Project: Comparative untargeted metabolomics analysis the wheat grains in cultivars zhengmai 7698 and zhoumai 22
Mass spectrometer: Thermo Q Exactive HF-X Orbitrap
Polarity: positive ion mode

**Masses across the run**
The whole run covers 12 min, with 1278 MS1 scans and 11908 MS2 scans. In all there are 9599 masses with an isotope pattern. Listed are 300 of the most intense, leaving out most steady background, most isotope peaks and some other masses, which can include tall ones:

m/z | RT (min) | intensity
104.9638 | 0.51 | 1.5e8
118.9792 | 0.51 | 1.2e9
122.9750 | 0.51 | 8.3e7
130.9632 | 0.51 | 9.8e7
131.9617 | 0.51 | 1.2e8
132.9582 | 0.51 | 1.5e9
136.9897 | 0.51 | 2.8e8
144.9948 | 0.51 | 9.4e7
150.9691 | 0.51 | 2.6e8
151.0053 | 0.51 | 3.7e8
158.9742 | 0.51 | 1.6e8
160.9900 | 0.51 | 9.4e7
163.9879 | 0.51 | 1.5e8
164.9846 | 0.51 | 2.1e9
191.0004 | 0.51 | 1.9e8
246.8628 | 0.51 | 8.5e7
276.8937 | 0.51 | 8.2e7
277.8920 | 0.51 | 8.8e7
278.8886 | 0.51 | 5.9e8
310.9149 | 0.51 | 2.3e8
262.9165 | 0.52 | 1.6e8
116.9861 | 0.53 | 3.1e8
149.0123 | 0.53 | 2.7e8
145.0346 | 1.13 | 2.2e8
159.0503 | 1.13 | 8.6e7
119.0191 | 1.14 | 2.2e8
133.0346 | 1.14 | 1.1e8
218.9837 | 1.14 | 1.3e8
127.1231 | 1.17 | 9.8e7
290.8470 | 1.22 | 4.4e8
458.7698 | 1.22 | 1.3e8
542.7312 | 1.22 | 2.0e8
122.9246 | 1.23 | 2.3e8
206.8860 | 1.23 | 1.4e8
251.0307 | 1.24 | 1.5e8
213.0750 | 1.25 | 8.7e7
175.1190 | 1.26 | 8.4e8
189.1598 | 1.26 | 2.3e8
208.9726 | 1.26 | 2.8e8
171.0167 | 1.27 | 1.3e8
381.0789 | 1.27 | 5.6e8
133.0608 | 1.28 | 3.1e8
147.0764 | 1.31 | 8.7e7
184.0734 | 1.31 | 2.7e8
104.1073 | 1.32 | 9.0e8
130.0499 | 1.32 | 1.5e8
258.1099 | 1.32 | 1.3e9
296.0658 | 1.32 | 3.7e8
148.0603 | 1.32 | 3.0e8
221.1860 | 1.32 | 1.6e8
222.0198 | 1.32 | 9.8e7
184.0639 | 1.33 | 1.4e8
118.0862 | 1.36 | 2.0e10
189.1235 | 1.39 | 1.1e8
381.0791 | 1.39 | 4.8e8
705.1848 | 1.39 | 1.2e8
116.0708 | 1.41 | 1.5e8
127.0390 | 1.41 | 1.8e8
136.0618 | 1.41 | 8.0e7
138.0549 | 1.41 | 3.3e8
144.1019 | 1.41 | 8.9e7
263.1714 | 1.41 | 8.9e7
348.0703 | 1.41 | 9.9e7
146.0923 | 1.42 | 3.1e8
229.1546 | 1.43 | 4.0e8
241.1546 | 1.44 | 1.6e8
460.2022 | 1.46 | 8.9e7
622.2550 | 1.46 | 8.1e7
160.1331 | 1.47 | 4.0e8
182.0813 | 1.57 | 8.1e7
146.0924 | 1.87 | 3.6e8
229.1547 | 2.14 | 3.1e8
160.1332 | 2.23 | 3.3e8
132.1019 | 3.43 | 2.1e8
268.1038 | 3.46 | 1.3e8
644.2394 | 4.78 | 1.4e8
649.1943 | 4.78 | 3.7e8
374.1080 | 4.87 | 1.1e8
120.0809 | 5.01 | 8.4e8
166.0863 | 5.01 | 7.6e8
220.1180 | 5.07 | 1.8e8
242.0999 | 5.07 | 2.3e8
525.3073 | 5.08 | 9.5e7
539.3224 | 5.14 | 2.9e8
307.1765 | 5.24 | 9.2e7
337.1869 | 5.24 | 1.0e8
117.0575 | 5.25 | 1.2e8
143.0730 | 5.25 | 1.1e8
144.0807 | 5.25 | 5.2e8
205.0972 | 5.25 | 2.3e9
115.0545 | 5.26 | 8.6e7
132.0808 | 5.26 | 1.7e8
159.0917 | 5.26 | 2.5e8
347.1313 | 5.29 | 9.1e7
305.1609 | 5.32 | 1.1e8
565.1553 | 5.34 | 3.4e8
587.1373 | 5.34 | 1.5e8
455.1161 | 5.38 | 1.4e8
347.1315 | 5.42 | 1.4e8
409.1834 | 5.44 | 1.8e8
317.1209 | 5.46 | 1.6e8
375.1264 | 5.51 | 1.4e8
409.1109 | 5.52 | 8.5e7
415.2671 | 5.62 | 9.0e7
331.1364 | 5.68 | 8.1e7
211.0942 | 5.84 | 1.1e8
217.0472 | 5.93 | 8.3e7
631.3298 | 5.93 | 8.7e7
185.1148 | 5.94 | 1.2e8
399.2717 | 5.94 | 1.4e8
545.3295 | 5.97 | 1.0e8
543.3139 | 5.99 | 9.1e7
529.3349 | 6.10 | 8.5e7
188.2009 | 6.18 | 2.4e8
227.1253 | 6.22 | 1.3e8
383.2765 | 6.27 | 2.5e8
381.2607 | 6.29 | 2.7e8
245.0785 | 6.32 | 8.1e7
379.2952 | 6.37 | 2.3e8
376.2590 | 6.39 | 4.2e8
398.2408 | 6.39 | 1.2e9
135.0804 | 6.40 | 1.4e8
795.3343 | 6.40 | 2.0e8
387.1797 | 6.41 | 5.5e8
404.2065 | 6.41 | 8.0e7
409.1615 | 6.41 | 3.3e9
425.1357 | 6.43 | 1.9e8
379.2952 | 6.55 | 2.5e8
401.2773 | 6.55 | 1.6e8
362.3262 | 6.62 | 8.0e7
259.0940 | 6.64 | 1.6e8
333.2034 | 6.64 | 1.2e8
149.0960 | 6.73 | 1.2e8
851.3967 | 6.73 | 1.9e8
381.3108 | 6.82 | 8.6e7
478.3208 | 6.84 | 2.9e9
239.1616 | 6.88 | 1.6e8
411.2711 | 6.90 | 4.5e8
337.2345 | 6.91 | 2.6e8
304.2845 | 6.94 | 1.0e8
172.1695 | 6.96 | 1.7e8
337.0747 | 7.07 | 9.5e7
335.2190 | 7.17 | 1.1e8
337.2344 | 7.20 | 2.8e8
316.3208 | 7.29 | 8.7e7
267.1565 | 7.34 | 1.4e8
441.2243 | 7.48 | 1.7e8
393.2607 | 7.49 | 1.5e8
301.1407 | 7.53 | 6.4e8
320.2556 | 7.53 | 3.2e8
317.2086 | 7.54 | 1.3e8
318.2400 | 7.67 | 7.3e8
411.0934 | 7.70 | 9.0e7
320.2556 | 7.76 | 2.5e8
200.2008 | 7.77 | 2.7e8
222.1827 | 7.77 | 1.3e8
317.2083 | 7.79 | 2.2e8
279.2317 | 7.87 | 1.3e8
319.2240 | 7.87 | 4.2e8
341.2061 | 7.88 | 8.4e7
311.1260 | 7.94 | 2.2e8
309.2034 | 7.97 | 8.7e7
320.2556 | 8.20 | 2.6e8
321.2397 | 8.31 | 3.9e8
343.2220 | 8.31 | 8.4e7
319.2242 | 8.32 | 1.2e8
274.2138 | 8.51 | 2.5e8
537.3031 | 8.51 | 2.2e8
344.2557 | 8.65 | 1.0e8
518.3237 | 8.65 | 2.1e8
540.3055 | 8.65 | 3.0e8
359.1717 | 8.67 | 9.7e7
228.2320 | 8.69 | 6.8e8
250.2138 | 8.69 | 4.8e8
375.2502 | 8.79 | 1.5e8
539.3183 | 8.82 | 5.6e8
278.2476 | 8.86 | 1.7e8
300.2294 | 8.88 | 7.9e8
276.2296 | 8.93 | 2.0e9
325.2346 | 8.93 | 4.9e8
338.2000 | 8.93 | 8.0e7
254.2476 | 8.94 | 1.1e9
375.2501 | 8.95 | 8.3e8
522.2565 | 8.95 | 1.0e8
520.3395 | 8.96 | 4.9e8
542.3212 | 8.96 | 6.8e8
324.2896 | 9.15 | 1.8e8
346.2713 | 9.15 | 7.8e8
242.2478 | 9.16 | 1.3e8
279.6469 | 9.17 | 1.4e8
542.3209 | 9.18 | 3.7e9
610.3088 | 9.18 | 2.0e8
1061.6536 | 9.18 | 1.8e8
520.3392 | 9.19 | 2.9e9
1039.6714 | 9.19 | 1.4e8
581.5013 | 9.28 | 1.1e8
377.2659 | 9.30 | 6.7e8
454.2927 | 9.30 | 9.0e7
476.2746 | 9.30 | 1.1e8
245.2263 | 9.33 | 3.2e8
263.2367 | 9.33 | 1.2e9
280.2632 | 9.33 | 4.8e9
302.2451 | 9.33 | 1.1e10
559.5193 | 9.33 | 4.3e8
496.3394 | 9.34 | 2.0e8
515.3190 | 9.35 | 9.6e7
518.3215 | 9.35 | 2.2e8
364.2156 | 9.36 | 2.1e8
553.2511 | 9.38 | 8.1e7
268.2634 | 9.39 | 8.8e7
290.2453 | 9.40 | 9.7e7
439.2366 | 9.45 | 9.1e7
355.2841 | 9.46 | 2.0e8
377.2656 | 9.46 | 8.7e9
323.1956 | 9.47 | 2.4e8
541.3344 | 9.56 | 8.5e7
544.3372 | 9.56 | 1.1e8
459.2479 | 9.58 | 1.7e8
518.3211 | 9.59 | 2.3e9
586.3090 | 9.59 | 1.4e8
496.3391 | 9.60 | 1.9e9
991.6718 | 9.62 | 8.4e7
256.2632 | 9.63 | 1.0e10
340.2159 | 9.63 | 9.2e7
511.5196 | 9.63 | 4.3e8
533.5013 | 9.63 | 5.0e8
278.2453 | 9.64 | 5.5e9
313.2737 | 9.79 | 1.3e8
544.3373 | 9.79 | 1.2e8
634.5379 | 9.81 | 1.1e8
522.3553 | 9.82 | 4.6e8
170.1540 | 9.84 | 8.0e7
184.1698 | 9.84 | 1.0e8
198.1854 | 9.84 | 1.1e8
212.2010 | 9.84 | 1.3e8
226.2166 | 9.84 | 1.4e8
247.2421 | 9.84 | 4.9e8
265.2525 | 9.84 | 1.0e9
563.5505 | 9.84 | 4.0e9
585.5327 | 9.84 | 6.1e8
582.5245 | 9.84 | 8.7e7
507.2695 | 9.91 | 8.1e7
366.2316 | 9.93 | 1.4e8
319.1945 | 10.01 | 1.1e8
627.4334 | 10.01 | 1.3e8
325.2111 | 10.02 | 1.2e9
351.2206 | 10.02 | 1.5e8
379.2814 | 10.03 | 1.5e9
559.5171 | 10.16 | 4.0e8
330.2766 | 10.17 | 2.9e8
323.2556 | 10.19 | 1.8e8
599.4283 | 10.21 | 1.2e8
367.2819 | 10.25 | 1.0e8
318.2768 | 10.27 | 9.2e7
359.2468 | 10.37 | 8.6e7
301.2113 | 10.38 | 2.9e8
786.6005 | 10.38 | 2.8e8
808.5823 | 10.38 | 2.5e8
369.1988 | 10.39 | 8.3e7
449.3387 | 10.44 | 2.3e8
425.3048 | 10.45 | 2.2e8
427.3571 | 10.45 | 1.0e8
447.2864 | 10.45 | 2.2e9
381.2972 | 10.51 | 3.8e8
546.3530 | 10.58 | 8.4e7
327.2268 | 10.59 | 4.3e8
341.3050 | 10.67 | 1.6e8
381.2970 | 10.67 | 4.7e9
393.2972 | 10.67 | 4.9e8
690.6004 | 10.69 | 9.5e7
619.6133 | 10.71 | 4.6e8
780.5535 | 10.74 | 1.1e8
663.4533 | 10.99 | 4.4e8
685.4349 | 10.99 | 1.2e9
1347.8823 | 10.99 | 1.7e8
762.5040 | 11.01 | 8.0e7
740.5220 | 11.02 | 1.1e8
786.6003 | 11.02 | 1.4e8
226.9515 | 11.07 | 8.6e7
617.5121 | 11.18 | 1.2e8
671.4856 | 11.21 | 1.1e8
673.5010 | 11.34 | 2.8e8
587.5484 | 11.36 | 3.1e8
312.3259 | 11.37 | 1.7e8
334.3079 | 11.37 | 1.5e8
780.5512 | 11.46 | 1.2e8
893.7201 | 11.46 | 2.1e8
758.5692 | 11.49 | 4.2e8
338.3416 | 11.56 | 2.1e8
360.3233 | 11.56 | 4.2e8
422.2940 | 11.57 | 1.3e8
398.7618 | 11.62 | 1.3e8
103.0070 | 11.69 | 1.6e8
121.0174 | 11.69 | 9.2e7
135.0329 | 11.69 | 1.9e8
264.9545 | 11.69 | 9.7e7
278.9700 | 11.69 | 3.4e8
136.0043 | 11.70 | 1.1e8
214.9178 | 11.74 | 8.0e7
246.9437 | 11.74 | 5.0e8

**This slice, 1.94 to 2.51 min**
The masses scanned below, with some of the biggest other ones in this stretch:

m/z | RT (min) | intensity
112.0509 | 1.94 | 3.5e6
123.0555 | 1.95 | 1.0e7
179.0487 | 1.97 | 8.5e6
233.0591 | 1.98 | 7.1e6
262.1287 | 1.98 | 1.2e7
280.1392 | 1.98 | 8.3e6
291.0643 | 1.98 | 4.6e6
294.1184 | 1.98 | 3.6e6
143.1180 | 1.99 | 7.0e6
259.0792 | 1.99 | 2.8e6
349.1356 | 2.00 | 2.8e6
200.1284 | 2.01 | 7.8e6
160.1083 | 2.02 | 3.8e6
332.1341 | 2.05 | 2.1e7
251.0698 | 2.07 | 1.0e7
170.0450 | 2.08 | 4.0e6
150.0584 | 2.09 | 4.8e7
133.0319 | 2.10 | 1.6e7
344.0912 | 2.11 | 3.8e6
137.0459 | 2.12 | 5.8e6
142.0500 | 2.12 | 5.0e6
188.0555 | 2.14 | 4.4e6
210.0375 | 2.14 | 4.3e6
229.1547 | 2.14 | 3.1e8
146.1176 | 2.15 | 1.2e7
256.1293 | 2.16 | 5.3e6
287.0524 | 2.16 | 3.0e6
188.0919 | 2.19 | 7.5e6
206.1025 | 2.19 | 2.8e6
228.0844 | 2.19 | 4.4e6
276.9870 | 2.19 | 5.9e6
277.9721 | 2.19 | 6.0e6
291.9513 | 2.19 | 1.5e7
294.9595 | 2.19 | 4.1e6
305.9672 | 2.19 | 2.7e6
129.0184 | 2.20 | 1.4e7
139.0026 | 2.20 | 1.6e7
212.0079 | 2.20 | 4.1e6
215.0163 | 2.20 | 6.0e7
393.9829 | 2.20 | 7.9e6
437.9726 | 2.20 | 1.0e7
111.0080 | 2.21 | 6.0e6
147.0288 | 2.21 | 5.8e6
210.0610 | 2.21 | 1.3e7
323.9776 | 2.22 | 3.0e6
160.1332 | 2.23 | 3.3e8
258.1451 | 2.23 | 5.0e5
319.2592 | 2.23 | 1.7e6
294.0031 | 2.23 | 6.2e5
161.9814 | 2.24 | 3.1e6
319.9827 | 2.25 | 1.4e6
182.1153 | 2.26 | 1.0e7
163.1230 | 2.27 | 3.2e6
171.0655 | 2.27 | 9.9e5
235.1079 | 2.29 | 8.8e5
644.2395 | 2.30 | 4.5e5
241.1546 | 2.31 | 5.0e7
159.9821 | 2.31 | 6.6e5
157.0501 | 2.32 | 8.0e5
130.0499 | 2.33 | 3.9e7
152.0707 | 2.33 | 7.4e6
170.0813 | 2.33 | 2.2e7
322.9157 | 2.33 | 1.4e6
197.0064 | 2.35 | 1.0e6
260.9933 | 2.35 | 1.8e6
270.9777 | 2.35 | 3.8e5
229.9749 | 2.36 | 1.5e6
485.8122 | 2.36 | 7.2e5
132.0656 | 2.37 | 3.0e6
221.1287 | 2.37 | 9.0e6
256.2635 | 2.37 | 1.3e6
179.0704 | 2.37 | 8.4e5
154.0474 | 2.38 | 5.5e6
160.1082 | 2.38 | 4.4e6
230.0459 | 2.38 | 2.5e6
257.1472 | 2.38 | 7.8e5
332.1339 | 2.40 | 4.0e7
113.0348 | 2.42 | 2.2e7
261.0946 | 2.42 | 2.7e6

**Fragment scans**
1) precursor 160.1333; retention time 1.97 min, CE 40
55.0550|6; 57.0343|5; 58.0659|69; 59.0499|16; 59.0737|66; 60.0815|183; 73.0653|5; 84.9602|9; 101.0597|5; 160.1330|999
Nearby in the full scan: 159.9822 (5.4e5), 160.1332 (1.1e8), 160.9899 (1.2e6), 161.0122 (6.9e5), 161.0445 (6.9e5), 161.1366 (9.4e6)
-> The ion is C8H18NO2+. Confidence 1.00.
Peak formulas, by exact mass:
- 160.1330 C8H18NO2+ precursor
- 60.0815 C3H10N+ (C5H8O2 lost)
- 59.0499 C3H7O+ (C5H11NO lost)
- 58.0659 C3H8N+ (C5H10O2 lost)

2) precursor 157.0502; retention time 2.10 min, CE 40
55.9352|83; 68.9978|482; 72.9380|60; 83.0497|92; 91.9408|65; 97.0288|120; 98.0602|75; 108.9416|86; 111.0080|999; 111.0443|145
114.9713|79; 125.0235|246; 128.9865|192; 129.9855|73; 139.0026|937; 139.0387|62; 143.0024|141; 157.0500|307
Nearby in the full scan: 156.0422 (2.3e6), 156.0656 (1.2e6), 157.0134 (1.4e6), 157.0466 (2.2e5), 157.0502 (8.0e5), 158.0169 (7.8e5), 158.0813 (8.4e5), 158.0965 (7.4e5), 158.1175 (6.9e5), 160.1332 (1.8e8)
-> C7H9O4+; most likely C7H8O4 as [M+H]+. No structure assigned. Confidence 0.75. The spectrum may be mixed.
Peak formulas, by exact mass:
- 157.0500 C7H9O4+ precursor
- 139.0387 C7H7O3+ (H2O lost)
- 125.0235 C6H5O3+ (CH4O lost)
- 111.0443 C6H7O2+ (CH2O2 lost)
- 111.0080 C5H3O3+ (C2H6O lost)
- 97.0288 C5H5O2+ (C2H4O2 lost)
- 83.0497 C5H7O+ (C2H2O3 lost)
- 68.9978 C3HO2+ (C4H8O2 lost)

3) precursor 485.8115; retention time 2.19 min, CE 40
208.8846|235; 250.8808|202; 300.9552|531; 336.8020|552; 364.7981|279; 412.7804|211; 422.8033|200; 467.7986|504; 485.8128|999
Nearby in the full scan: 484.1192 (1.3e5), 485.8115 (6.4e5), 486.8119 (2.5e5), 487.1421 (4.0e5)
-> Likely inorganic or metal-containing ion. Confidence 0.80.

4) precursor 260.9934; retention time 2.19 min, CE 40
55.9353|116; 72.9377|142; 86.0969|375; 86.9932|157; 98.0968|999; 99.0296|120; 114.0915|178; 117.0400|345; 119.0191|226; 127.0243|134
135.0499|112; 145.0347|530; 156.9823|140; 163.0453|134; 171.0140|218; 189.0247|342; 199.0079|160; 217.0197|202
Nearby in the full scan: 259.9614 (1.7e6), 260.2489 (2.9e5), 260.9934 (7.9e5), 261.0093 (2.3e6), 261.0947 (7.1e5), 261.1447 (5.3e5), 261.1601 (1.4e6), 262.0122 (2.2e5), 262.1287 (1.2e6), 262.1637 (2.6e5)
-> Likely inorganic or metal-containing ion. This scan alone may not settle the call. Confidence 0.78. The spectrum may be mixed.

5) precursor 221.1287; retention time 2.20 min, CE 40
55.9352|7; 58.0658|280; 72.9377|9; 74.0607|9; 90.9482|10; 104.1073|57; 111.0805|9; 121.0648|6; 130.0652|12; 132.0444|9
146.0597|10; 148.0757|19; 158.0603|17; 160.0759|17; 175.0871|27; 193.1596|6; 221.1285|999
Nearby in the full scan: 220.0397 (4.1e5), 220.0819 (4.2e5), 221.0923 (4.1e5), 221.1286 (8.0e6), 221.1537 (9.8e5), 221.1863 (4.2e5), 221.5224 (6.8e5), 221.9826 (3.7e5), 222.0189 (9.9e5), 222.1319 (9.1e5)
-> C12H17N2O2+; most likely C12H16N2O2 as [M+H]+. No structure assigned. Confidence 0.80.
Peak formulas, by exact mass:
- 221.1285 C12H17N2O2+ precursor
- 175.0871 C10H11N2O+ (C2H6O lost)
- 160.0759 C10H10NO+ (C2H7NO lost)
- 158.0603 C10H8NO+
- 148.0757 C9H10NO+ (C3H7NO lost)
- 130.0652 C9H8N+ (C3H9NO2 lost)
- 58.0658 C3H8N+ (C9H9NO2 lost)
Structure candidates for C12H16N2O2 [M+H]+, most likely first:
- 0.46 O=c1cccc2n1CC1CC2CN(CO)C1
- 0.03 C[N+]1([O-])CC2CC(C1)c1cccc(=O)n1C2
- 0.51 other

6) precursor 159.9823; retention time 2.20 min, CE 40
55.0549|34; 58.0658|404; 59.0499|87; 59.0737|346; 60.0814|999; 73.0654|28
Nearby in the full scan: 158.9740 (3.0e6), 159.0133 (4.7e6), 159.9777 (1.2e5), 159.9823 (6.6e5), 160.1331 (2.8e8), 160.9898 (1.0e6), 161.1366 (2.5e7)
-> Not annotated. The spectrum may be mixed.

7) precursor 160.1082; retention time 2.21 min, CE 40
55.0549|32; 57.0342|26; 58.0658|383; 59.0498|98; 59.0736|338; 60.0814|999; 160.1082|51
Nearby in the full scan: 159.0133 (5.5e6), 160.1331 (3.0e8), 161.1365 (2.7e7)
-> The ion is C6H14N3O2+. Confidence 0.99.
Peak formulas, by exact mass:
- 160.1082 C6H14N3O2+ precursor
- 60.0814 C3H10N+ (C3H4N2O2 lost)
- 59.0498 C3H7O+ (C3H7N3O lost)
- 58.0658 C3H8N+ (C3H6N2O2 lost)

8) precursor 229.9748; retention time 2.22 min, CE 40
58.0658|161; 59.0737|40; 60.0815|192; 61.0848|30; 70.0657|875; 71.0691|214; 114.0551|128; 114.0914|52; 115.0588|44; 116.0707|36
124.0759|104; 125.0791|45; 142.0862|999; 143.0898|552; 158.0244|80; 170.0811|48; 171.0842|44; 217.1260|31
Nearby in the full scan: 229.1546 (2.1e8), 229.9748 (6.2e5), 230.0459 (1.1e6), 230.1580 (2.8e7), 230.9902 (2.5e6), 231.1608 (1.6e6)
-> Unassigned. The spectrum may be mixed.

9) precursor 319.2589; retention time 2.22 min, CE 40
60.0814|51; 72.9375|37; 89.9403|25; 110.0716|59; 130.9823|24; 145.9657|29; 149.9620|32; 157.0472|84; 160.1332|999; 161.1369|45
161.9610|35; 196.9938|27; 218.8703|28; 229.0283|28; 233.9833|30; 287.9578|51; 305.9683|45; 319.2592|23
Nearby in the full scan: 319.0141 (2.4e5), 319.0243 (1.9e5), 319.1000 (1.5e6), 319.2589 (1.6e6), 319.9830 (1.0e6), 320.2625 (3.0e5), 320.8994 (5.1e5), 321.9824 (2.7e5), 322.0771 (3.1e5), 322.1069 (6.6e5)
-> This mass peaks at the same time as that of scan 1, and together they fit one molecule, C8H17NO2, as [M+H]+ there and [2M+H]+ here. That would make the ion C16H35N2O4+.
Peak formulas, by exact mass:
- 319.2592 C16H35N2O4+ precursor
- 160.1332 C8H18NO2+ (C8H17NO2 lost)
- 60.0814 C3H10N+

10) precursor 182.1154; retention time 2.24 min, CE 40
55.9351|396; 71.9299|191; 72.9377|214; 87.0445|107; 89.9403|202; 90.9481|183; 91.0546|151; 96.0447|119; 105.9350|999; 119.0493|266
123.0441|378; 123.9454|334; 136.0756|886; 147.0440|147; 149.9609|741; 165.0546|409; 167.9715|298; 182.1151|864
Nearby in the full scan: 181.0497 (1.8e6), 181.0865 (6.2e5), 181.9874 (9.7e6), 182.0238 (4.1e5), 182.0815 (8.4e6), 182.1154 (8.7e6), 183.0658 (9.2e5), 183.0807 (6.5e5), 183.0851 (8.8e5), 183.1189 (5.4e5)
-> This mass peaks at the same time as that of scan 1, and together they fit one molecule, C8H17NO2, as [M+H]+ there and [M+Na]+ here. That would make the ion C8H17NNaO2+.

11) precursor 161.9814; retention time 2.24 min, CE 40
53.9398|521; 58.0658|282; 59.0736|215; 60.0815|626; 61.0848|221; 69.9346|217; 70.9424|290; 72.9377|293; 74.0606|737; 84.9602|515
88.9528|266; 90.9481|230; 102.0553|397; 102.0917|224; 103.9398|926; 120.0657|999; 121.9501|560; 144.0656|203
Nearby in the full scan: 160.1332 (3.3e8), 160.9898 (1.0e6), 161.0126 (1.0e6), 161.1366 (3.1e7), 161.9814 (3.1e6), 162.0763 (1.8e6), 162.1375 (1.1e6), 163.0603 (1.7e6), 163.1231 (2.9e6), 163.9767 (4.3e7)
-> Likely inorganic or metal-containing ion. Confidence 0.80. The spectrum may be mixed.

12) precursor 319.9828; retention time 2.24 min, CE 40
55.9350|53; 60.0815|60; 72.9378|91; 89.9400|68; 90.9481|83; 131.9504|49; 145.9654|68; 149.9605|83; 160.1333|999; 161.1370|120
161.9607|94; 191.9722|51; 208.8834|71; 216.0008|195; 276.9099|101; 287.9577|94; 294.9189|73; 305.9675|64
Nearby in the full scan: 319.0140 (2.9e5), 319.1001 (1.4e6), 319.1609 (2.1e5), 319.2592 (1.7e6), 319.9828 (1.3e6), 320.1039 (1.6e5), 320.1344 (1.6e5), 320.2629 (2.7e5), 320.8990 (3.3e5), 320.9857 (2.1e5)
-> Likely inorganic or metal-containing ion. Confidence 0.80. The spectrum may be mixed.

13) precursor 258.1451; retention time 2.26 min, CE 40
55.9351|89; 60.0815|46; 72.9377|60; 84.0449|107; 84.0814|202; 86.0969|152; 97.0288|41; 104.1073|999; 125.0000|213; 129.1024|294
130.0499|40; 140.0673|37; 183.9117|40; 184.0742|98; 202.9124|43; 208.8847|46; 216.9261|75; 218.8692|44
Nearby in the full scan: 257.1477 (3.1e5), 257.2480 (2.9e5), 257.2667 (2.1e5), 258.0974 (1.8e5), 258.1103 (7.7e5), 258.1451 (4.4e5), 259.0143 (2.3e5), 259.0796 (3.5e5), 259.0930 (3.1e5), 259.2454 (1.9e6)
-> C11H20N3O4+; most likely C11H19N3O4 as [M+H]+. No structure assigned. Confidence 0.80. Likely class: Carboxylic acids and derivatives. The spectrum may be mixed.
Peak formulas, by exact mass:
- 129.1024 C6H13N2O+ (C5H7NO3 lost)
- 104.1073 C5H14NO+ (C6H6N2O3 lost)
- 97.0288 C5H5O2+ (C6H15N3O2 lost)
- 86.0969 C5H12N+ (C6H8N2O4 lost)
- 84.0814 C5H10N+ (C6H10N2O4 lost)
- 84.0449 C4H6NO+ (C7H14N2O3 lost)
- 60.0815 C3H10N+ (C8H10N2O4 lost)
Structure candidates, most likely first:
- 0.15 NC(CCC(=O)NC1CCCCNC1=O)C(=O)O as [M+H]+ (in silico)
- 0.04 gamma-Glutamyllysine, NCCCCC(NC(=O)CCC(N)C(=O)O)C(=O)O as [M+H-H2O]+
- 0.03 4-amino-5-oxo-5-[(2-oxoazepan-3-yl)amino]pentanoic acid, NC(CCC(=O)O)C(=O)NC1CCCCNC1=O as [M+H]+
- 0.78 other

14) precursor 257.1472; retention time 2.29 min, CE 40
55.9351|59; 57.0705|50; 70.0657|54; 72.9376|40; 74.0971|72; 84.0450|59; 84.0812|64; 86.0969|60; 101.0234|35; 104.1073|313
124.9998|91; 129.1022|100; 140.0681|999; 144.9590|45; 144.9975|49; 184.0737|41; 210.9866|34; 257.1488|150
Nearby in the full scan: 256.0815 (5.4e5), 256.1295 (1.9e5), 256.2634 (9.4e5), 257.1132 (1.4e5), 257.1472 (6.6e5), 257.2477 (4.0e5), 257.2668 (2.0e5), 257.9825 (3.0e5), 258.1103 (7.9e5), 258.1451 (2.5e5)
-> The ion is C10H22N2NaO4+. Confidence 0.97.
Peak formulas, by exact mass:
- 257.1488 C10H22N2NaO4+ precursor
- 140.0681 C5H11NNaO2+ (C5H11NO2 lost)
- 129.1022 C6H13N2O+ (C4H9NaO3 lost)
- 104.1073 C5H14NO+ (C5H8NNaO3 lost)
- 86.0969 C5H12N+ (C5H10NNaO4 lost)
- 84.0812 C5H10N+ (C5H12NNaO4 lost)
- 84.0450 C4H6NO+
- 74.0971 C4H12N+ (C6H10NNaO4 lost)
- 70.0657 C4H8N+ (C6H14NNaO4 lost)
- 57.0705 C4H9+

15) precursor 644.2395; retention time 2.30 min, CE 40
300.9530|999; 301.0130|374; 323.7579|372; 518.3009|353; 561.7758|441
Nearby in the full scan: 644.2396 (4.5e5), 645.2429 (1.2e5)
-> Ion formula probably C25H42NO18+. Confidence 0.71.

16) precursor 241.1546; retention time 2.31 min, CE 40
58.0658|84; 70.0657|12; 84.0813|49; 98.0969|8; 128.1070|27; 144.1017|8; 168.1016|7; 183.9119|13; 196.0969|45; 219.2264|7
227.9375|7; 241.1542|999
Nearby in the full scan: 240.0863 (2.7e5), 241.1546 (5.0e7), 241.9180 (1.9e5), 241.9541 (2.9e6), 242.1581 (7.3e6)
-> The ion is C12H21N2O3+. Confidence 1.00. Likely class: Carboxylic acids and derivatives.
Peak formulas, by exact mass:
- 241.1542 C12H21N2O3+ precursor
- 196.0969 C10H14NO3+ (C2H7N lost)
- 168.1016 C9H14NO2+ (C3H7NO lost)
- 144.1017 C7H14NO2+ (C5H7NO lost)
- 128.1070 C7H14NO+ (C5H7NO2 lost)
- 98.0969 C6H12N+ (C6H9NO3 lost)
- 84.0813 C5H10N+ (C7H11NO3 lost)
- 70.0657 C4H8N+ (C8H13NO3 lost)
- 58.0658 C3H8N+ (C9H13NO3 lost)

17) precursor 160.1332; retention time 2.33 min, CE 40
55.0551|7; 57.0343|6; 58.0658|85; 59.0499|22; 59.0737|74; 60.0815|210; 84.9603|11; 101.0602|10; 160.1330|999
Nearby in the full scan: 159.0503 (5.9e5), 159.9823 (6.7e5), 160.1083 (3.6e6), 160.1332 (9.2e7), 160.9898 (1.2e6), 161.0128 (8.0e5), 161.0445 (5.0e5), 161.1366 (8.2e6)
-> The ion is C8H18NO2+. Confidence 1.00.
Peak formulas, by exact mass:
- 160.1330 C8H18NO2+ precursor
- 101.0602 C5H9O2+ (C3H9N lost)
- 60.0815 C3H10N+ (C5H8O2 lost)
- 59.0499 C3H7O+ (C5H11NO lost)
- 58.0658 C3H8N+ (C5H10O2 lost)

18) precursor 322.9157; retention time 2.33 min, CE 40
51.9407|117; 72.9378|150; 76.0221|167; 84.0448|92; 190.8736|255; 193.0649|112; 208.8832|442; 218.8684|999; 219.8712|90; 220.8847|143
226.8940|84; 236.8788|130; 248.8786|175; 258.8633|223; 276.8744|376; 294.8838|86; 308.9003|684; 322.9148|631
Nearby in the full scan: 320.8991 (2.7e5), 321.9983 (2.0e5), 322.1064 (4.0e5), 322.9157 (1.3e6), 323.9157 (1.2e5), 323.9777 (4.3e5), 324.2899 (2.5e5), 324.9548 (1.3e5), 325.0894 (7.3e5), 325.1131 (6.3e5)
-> Likely inorganic or metal-containing ion. Confidence 0.80.

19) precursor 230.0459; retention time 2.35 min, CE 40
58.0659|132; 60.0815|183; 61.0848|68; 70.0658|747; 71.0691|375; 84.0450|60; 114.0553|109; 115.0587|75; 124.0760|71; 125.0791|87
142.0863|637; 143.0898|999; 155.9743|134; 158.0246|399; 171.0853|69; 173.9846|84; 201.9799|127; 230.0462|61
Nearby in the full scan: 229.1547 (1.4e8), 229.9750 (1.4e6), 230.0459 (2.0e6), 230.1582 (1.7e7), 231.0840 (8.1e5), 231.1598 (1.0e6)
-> No confident match or formula. The spectrum may be mixed.

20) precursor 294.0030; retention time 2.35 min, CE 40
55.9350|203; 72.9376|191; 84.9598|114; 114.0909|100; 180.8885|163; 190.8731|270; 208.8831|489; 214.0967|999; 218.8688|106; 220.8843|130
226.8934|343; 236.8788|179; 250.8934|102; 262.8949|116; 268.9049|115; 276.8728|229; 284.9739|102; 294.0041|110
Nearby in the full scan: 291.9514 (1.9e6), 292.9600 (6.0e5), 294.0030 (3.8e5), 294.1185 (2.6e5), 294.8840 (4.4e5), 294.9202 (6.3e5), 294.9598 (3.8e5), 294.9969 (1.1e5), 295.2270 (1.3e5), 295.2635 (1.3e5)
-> Likely inorganic or metal-containing ion. Confidence 0.65.

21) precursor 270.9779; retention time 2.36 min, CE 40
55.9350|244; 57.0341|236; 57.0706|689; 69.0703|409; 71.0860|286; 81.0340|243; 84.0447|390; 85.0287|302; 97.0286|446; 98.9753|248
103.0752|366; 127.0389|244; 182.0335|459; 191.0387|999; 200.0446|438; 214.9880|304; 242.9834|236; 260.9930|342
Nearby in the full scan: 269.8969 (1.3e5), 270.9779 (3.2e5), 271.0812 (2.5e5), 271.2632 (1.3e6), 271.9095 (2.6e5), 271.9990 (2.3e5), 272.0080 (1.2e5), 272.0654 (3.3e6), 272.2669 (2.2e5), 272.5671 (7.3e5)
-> By mass alone: 69.0703 C5H9+, 57.0341 C3H5O+. The spectrum may be mixed.

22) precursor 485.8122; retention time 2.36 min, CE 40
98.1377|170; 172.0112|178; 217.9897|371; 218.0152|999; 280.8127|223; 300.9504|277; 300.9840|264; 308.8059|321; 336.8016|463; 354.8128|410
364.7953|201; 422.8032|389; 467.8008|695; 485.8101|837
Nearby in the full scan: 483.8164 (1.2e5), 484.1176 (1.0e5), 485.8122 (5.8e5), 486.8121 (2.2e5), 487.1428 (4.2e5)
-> Likely inorganic or metal-containing ion. This scan alone may not settle the call. Confidence 0.78.

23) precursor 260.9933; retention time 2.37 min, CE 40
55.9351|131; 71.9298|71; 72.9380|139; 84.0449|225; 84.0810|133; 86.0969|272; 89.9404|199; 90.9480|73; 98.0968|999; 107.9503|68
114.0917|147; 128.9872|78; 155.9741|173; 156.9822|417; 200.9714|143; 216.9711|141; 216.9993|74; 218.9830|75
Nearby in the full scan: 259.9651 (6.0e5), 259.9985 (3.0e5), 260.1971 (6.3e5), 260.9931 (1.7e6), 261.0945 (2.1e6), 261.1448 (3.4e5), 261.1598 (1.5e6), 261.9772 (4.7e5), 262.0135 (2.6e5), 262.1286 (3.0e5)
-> Likely inorganic or metal-containing ion. Confidence 0.80. The spectrum may be mixed.

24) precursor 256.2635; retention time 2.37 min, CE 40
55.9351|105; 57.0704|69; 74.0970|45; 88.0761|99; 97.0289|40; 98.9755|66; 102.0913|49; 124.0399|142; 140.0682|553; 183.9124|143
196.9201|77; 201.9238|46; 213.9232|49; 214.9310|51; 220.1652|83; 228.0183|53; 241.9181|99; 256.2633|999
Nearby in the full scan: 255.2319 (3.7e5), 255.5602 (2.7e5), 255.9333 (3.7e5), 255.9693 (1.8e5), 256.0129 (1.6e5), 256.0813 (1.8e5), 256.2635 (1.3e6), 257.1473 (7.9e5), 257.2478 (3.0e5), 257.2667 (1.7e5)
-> C16H34NO+; most likely C16H33NO as [M+H]+. No structure assigned.

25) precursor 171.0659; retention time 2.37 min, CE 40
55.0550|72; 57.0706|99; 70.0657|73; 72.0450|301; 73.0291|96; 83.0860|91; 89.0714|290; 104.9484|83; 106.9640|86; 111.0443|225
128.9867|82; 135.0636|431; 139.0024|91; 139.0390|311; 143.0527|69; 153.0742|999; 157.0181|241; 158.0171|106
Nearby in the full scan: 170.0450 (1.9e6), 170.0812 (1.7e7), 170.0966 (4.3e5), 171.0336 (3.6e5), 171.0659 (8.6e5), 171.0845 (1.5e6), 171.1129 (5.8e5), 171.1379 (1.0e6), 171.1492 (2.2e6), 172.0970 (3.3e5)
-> Losses from the precursor: CH4O to 139.0390. By mass alone: 139.0390 C7H7O3+, 111.0443 C6H7O2+, 89.0714 C3H9N2O+, 83.0860 C6H11+, 73.0291 C3H5O2+, 57.0706 C4H9+. The spectrum may be mixed.

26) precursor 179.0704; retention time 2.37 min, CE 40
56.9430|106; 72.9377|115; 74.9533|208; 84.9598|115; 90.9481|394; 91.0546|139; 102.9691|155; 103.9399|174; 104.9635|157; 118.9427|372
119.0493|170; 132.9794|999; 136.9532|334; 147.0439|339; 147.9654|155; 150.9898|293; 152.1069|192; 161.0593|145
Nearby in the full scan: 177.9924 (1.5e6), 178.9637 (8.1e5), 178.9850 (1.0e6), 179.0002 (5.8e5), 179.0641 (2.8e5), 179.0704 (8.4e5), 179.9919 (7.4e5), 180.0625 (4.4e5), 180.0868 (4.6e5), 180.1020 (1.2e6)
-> Losses from the precursor: CH4O to 147.0439. By mass alone: 91.0546 C7H7+. The spectrum may be mixed.

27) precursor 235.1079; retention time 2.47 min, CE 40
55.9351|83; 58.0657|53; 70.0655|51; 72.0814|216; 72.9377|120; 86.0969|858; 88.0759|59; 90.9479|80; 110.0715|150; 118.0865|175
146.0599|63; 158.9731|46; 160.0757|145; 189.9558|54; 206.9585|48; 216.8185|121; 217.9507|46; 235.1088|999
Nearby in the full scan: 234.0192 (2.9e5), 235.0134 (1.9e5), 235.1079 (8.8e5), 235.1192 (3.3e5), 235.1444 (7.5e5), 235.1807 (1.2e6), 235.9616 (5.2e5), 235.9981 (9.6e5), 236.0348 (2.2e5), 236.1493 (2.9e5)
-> Ion formula probably C12H15N2O3+. The spectrum may be mixed.

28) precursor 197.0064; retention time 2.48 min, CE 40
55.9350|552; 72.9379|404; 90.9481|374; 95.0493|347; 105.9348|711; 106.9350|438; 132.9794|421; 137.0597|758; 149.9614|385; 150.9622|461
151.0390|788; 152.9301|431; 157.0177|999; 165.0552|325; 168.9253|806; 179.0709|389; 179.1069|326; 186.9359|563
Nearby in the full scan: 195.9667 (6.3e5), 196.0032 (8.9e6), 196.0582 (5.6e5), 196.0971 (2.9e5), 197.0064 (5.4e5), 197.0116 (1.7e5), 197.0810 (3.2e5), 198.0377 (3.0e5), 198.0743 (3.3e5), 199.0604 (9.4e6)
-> Unassigned. The spectrum may be mixed.

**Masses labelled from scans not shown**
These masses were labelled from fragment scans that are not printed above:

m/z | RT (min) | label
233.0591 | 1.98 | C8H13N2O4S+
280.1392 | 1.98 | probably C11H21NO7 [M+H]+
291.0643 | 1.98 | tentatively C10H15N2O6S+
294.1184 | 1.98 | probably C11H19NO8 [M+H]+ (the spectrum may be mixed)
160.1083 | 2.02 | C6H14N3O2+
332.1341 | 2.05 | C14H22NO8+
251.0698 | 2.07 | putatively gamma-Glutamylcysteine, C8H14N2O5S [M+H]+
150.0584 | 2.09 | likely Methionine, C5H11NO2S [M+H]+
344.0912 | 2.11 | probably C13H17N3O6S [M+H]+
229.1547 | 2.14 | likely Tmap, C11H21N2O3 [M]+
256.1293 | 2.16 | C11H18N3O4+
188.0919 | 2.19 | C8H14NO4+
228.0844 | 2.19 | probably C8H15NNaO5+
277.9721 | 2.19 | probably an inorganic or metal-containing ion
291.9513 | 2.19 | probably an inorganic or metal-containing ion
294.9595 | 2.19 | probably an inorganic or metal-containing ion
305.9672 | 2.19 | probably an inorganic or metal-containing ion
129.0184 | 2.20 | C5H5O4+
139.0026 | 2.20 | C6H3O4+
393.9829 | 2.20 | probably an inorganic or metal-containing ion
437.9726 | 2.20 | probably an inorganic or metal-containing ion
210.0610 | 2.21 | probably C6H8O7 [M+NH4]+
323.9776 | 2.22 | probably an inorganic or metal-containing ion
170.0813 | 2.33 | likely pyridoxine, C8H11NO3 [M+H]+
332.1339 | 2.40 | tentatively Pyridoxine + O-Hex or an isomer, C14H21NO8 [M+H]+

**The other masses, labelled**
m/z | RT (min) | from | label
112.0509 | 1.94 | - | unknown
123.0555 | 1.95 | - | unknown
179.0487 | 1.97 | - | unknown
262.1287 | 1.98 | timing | probably [M+H-H2O]+ of the molecule that gives 280.1392 (C11H21NO7)
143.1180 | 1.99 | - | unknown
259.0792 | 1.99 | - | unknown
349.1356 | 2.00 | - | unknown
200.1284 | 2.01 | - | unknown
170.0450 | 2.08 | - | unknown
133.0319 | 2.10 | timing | probably [M+H-NH3]+ of the molecule that gives 150.0584 (likely Methionine)
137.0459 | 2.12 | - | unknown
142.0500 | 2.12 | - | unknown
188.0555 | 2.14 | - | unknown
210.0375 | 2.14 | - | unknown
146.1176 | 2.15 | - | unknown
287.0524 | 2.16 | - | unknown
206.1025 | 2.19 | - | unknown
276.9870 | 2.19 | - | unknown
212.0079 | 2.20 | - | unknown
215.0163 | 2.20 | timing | probably [M+Na]+ of the molecule that gives 210.0610 (C6H8O7)
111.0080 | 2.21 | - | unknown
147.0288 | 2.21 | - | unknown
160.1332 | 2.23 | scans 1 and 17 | C8H18NO2+, which with 182.1153 and 319.2592 fits [M+H]+ of C8H17NO2
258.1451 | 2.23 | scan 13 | probably C11H19N3O4 [M+H]+ (the spectrum may be mixed)
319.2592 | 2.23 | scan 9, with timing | probably [2M+H]+ of the molecule that gives 160.1332 (C8H17NO2)
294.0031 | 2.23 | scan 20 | probably an inorganic or metal-containing ion
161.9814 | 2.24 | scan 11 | probably an inorganic or metal-containing ion
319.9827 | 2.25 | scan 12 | probably an inorganic or metal-containing ion
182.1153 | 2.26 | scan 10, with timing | probably [M+Na]+ of the molecule that gives 160.1332 (C8H17NO2)
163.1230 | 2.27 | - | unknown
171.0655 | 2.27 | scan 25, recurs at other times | unknown (perhaps background, or a peak's tail)
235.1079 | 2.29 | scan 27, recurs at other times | tentatively C12H15N2O3+ (the spectrum may be mixed) (perhaps background, or a peak's tail)
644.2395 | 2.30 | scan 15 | tentatively C25H42NO18+
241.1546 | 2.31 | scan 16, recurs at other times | C12H21N2O3+ (perhaps background, or a peak's tail)
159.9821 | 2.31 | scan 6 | unknown
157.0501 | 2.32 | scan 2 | probably C7H8O4 [M+H]+ (the spectrum may be mixed)
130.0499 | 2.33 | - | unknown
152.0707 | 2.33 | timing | probably [M+H-H2O]+ of the molecule that gives 170.0813 (likely pyridoxine)
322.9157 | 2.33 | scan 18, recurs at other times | probably an inorganic or metal-containing ion (perhaps background, or a peak's tail)
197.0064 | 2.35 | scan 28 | unknown
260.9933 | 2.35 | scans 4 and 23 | probably an inorganic or metal-containing ion
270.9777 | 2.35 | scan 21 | unknown
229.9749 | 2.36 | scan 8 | unknown
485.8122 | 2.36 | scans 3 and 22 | probably an inorganic or metal-containing ion
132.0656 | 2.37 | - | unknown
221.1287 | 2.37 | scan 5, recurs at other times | probably C12H16N2O2 [M+H]+ (perhaps background, or a peak's tail)
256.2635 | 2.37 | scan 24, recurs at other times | probably C16H33NO [M+H]+ (perhaps background, or a peak's tail)
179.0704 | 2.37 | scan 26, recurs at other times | unknown (perhaps background, or a peak's tail)
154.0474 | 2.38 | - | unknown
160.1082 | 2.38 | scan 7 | C6H14N3O2+
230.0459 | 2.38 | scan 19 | unknown
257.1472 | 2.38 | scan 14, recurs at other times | C10H22N2NaO4+ (perhaps background, or a peak's tail)
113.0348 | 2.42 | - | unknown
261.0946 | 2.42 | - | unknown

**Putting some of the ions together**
- At 1.98 min, 2 masses probably come from one molecule, C11H21NO7: 280.1392 [M+H]+ and 262.1287 [M+H-H2O]+.
- At 2.09 min, 2 masses probably come from one molecule, likely Methionine (C5H11NO2S): 150.0584 [M+H]+ and 133.0319 [M+H-NH3]+.
- At 2.21 min, 2 masses probably come from one molecule, C6H8O7: 210.0610 [M+NH4]+ and 215.0163 [M+Na]+.
- At 2.23 min, 3 masses probably come from one molecule, C8H17NO2: 160.1332 [M+H]+, 182.1153 [M+Na]+ and 319.2592 [2M+H]+.
- At 2.33 min, 2 masses probably come from one molecule, likely pyridoxine (C8H11NO3): 170.0813 [M+H]+ and 152.0707 [M+H-H2O]+.